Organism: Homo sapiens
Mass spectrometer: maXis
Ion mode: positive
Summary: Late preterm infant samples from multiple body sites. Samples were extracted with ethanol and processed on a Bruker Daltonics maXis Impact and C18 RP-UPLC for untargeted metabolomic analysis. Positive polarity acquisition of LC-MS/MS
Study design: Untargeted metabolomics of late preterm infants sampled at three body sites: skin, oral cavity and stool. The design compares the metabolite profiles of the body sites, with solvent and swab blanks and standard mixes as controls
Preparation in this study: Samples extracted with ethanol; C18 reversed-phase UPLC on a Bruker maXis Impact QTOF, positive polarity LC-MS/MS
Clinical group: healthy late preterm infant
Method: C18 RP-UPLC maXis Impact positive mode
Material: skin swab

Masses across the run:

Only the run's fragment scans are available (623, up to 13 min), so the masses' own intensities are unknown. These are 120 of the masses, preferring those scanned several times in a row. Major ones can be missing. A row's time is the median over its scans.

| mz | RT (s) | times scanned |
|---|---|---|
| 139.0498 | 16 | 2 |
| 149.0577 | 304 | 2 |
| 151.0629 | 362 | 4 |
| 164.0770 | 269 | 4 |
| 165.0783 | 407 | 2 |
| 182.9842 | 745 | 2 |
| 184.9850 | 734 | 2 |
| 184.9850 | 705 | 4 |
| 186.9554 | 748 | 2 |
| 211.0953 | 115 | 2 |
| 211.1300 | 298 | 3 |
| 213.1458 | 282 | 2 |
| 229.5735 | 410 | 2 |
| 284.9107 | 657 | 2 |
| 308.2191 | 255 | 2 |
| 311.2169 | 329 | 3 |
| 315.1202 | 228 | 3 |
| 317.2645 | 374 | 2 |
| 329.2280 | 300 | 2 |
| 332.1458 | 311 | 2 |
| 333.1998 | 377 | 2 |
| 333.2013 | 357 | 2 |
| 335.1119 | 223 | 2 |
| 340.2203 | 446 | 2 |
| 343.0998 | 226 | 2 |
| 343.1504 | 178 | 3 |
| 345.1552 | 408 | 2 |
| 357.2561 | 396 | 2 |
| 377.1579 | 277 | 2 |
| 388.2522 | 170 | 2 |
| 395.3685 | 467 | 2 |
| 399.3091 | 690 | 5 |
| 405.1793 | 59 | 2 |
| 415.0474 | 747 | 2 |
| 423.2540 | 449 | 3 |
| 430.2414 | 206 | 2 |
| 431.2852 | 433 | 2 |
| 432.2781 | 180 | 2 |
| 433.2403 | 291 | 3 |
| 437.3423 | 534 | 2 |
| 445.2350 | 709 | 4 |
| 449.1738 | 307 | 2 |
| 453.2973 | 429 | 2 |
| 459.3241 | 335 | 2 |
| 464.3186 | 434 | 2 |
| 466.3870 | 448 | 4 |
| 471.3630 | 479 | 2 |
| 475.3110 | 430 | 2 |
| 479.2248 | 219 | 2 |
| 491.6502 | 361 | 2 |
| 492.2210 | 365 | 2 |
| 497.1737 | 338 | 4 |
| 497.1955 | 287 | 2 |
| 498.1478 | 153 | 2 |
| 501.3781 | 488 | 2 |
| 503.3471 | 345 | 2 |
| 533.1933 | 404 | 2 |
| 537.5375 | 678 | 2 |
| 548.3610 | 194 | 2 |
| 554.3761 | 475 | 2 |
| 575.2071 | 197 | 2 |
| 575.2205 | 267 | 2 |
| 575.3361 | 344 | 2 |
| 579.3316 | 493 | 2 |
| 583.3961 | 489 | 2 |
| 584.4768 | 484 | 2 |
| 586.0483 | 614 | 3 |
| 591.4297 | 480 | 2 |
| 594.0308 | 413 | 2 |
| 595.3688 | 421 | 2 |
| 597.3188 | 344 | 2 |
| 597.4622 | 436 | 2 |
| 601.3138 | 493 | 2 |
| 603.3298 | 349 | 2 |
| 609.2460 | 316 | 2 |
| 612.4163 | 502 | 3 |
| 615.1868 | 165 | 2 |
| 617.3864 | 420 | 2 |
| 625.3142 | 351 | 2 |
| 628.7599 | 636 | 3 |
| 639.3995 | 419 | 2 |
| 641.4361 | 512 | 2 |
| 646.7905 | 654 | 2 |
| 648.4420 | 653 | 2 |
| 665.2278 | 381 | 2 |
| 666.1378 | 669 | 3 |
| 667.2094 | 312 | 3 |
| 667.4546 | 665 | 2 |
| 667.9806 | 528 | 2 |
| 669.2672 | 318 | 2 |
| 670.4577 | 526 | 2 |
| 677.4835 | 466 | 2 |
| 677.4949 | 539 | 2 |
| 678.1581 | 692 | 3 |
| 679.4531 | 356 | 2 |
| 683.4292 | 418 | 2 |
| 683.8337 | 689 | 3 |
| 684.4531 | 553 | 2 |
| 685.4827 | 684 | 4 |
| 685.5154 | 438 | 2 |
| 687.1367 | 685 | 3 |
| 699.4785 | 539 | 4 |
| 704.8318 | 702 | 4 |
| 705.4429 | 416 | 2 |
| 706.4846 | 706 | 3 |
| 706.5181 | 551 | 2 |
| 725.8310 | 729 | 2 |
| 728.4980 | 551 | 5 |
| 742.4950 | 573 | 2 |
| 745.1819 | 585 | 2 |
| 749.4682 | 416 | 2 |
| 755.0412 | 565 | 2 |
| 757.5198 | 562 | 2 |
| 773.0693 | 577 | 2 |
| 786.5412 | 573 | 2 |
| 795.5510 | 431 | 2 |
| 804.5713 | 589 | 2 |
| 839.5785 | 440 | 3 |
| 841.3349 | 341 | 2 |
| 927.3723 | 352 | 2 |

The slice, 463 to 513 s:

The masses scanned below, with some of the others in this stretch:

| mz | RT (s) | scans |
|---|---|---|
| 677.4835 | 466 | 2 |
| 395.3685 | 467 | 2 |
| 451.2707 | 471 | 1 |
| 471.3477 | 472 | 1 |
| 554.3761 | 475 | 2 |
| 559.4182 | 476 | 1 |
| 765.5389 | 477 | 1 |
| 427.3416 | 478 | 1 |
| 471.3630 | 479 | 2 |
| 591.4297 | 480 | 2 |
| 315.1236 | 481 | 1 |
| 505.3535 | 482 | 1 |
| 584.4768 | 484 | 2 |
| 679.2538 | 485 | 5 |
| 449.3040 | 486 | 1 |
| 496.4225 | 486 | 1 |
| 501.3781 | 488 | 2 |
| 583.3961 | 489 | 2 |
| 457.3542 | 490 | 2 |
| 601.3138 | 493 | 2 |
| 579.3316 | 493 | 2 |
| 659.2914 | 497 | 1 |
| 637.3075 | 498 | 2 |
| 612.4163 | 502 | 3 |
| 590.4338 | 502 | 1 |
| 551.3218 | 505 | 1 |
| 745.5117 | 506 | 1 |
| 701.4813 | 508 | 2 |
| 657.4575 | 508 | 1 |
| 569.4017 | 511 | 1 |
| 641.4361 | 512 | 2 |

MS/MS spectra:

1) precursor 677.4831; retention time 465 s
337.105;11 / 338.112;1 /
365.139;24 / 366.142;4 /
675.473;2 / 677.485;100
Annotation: Best ion formula, uncertain: C34H70NaO11+. Another ion of the same compound would help confirm this.

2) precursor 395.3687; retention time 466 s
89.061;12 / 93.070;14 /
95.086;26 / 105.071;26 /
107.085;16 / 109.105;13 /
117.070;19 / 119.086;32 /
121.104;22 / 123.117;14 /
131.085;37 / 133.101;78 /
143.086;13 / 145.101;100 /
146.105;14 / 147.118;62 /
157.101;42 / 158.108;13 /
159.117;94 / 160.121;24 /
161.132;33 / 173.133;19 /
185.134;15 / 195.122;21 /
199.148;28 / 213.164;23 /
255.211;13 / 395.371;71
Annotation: Likely formula C29H50O2 ([M+H-2H2O]+, ion C29H47+). (p = 0.89) Likely class: Steroids and steroid derivatives.

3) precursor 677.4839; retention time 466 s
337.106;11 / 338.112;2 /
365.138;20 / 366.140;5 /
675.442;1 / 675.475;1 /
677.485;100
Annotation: Best ion formula, uncertain: C34H70NaO11+. Another ion of the same compound would help confirm this.

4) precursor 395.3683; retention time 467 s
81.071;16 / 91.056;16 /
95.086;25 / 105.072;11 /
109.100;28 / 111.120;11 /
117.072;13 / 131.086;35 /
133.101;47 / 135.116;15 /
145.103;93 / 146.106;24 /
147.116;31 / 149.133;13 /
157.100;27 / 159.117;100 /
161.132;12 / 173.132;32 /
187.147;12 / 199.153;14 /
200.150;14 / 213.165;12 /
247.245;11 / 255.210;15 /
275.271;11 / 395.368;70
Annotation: Best ion formula, uncertain: C29H47+. (p = 0.88). Likely class: Steroids and steroid derivatives.
Possible structures (probability):
0.19 Ikshusterol, CCC(CCC(C)C1CCC2C3C(O)C=C4CC(O)CCC4(C)C3CCC12C)C(C)C as [M+H-2H2O]+
0.04 Stigmast-4-ene-3,6-diol, CCC(CCC(C)C1CCC2C3CC(O)C4=CC(O)CCC4(C)C3CCC12C)C(C)C as [M+H-2H2O]+
0.04 CCC(CCC(C)C1CCC2C3C=CC4=CC=CCC4(C)C3CCC12C)C(C)C as [M+H]+
0.73 other

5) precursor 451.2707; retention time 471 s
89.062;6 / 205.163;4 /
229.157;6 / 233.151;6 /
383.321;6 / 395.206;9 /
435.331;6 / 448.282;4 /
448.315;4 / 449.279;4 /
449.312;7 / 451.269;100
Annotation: Best ion formula, uncertain: C23H40NaO7+. Another ion of the same compound would help confirm this.

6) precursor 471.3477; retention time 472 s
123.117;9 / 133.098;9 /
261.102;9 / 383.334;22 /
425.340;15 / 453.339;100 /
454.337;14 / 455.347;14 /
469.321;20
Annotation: Likely formula C30H46O4 ([M+H]+, ion C30H47O4+). (p = 0.81).
Possible structures for C30H46O4 [M+H]+ (probability):
0.09 CC1(C)CCC2(C)CCC3(C)C(=CC4OC(=O)CC5(C)C(C(C)(C)C(=O)O)CCC3(C)C45)C2C1
0.04 enoxolone, CC1(C(=O)O)CCC2(C)CCC3(C)C(=CC(=O)C4C5(C)CCC(O)C(C)(C)C5CCC43C)C2C1
0.87 other

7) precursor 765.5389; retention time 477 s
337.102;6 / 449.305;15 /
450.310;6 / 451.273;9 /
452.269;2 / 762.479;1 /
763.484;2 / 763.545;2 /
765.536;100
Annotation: Best ion formula, uncertain: C42H79NaO8P+. Another ion of the same compound would help confirm this. (p = 0.77)

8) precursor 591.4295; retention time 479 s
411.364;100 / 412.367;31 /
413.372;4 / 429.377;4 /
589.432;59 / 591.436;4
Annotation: Likely formula C35H58O7 ([M+H]+, ion C35H59O7+). This scan alone may not settle the call. (p = 0.88).
Possible structures for C35H58O7 [M+H]+ (probability):
0.43 CCC(CCC(C)C1CCC2C3C(=O)C=C4CC(OC5OC(CO)C(O)C(O)C5O)CCC4(C)C3CCC12C)C(C)C
0.57 other

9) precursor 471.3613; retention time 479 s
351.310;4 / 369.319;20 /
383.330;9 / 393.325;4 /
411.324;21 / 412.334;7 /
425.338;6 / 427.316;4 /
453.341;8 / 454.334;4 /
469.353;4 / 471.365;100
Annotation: Best ion formula, uncertain: C29H47N2O3+. This scan alone may not settle the call. (p = 0.71)

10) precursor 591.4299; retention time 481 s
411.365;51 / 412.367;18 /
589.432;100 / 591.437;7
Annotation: The ion is C35H59O7+. This scan alone may not settle the call. Much of the strong signal is not assigned to this ion.

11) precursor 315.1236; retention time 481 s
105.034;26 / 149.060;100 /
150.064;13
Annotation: [M+H]+ of C18H18O5; probably Diethylene glycol dibenzoate, O=C(OCCOCCOC(=O)c1ccccc1)c1ccccc1 or a near isomer. (p = 0.89).
Possible structures for C18H18O5 [M+H]+ (probability):
0.42 Diethylene glycol dibenzoate, O=C(OCCOCCOC(=O)c1ccccc1)c1ccccc1
0.58 other

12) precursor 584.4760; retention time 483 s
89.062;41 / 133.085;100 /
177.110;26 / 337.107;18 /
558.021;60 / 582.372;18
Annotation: Tentatively CCCCCCCCCCCCCCOCCOCCOCCOCCOCCOCCOCCOCCO or a related isomer (C30H62O9, [M+NH4]+). This scan alone may not settle the call. (p = 0.53)

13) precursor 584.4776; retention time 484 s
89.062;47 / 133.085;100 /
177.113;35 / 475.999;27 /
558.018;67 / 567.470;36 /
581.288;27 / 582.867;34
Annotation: Best ion formula, uncertain: C30H66NO9+. This scan alone may not settle the call.

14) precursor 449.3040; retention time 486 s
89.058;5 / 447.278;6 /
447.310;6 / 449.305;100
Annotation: The ion is C28H42NaO3+. Another ion of the same compound would help confirm this.

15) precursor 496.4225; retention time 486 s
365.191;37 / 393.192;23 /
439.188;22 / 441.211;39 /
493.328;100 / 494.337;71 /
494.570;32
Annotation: Best ion formula, uncertain: C26H58NO7+. This scan alone may not settle the call. Much of the strong signal is not assigned to this ion.

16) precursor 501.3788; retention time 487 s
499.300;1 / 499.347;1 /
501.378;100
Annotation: Best ion formula, uncertain: C26H54NaO7+. Another ion of the same compound would help confirm this.

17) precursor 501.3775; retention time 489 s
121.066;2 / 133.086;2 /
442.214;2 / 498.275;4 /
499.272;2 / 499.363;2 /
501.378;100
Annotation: Best ion formula, uncertain: C26H54NaO7+. Another ion of the same compound would help confirm this.

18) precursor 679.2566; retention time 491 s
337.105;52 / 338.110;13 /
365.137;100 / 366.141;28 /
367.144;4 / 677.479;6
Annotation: Tentative formulas, best first: C33H43O15+ 0.23.

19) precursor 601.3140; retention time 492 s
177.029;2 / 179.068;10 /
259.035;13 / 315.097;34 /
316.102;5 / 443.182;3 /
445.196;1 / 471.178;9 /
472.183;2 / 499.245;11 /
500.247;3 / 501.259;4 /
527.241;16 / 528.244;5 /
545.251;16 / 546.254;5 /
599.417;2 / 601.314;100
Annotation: Likely formula C28H51O10P ([M+Na]+, ion C28H51NaO10P+). This scan alone may not settle the call. (p = 0.78)

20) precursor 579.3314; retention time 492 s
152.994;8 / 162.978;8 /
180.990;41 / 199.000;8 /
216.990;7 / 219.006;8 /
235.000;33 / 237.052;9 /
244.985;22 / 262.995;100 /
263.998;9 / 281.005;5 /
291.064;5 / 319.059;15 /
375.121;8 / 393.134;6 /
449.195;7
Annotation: Elutes with scan 19, and together they fit one molecule, C28H51O10P, as [M+Na]+ there and [M+H]+ here. The ion is then C28H52O10P+.
Possible structures for C28H51O10P [M+H]+ (probability):
0.13 CCCCOC(=O)CC(C(=O)OCCCC)P(=O)(OCCCC)C(CC(=O)OCCCC)C(=O)OCCCC (in silico)
0.87 other

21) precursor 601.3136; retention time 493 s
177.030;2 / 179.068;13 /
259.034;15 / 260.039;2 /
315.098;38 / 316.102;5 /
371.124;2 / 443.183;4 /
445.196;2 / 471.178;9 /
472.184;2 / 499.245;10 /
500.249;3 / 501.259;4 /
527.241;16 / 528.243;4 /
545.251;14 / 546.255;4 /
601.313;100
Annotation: Likely formula C28H51O10P ([M+Na]+, ion C28H51NaO10P+). This scan alone may not settle the call. (p = 0.79)

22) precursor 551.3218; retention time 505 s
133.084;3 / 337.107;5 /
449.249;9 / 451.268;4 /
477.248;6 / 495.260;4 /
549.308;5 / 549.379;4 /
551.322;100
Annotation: Best ion formula, uncertain: C33H44FN2O4+. This scan alone may not settle the call.

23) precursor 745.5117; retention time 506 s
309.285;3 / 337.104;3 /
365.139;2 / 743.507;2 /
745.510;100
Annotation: Best ion formula, uncertain: C38H74NaO12+. Another ion of the same compound would help confirm this.

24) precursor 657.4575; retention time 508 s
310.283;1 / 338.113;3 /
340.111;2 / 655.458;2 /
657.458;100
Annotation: The ion is C34H66NaO10+. This scan alone may not settle the call.

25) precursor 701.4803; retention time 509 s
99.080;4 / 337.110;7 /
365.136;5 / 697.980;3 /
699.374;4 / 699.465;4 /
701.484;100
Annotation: Best ion formula, uncertain: C36H70NaO11+. This scan alone may not settle the call.

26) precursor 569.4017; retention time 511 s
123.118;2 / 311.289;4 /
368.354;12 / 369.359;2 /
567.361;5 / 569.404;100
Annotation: The ion is C30H58NaO8+. Another ion of the same compound would help confirm this.

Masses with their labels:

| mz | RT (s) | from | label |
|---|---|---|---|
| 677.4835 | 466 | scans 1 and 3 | tentatively C34H70NaO11+ |
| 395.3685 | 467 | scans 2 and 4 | probably C29H50O2 [M+H-2H2O]+ |
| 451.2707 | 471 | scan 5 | tentatively C23H40NaO7+ |
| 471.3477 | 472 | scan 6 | probably C30H46O4 [M+H]+ |
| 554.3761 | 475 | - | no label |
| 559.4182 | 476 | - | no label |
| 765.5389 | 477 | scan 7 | tentatively C42H79NaO8P+ |
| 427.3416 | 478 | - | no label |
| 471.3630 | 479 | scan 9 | tentatively C29H47N2O3+ |
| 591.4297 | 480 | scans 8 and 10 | probably C35H58O7 [M+H]+ |
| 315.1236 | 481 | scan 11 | likely Diethylene glycol dibenzoate or an isomer, C18H18O5 [M+H]+, usually a lab contaminant |
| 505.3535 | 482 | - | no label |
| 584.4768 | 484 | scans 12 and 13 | tentatively CCCCCCCCCCCCCCOCCOCCOCCOCCOCCOCCOCCOCCO or an isomer, C30H62O9 [M+NH4]+, usually a lab contaminant |
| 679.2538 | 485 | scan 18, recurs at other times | no label (perhaps background, or a peak's tail) |
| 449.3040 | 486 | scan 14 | probably C28H42NaO3+ |
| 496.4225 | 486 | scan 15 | tentatively C26H58NO7+ (the spectrum may be mixed) |
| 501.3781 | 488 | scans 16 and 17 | tentatively C26H54NaO7+ |
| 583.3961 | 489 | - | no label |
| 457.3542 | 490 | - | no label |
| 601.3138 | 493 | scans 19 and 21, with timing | probably [M+Na]+ of the molecule that gives 579.3316 (C28H51O10P) |
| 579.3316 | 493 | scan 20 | probably C28H51O10P [M+H]+ |
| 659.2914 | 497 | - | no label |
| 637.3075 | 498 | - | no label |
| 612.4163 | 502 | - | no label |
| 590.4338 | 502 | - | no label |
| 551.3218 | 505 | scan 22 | tentatively C33H44FN2O4+ |
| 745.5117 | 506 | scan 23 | tentatively C38H74NaO12+ |
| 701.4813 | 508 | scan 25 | tentatively C36H70NaO11+ |
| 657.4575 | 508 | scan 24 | probably C34H66NaO10+ |
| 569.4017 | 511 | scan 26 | probably C30H58NaO8+ |
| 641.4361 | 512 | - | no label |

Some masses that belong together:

- At 493 s, 2 masses probably come from one molecule, C28H51O10P: 579.3316 [M+H]+ and 601.3138 [M+Na]+.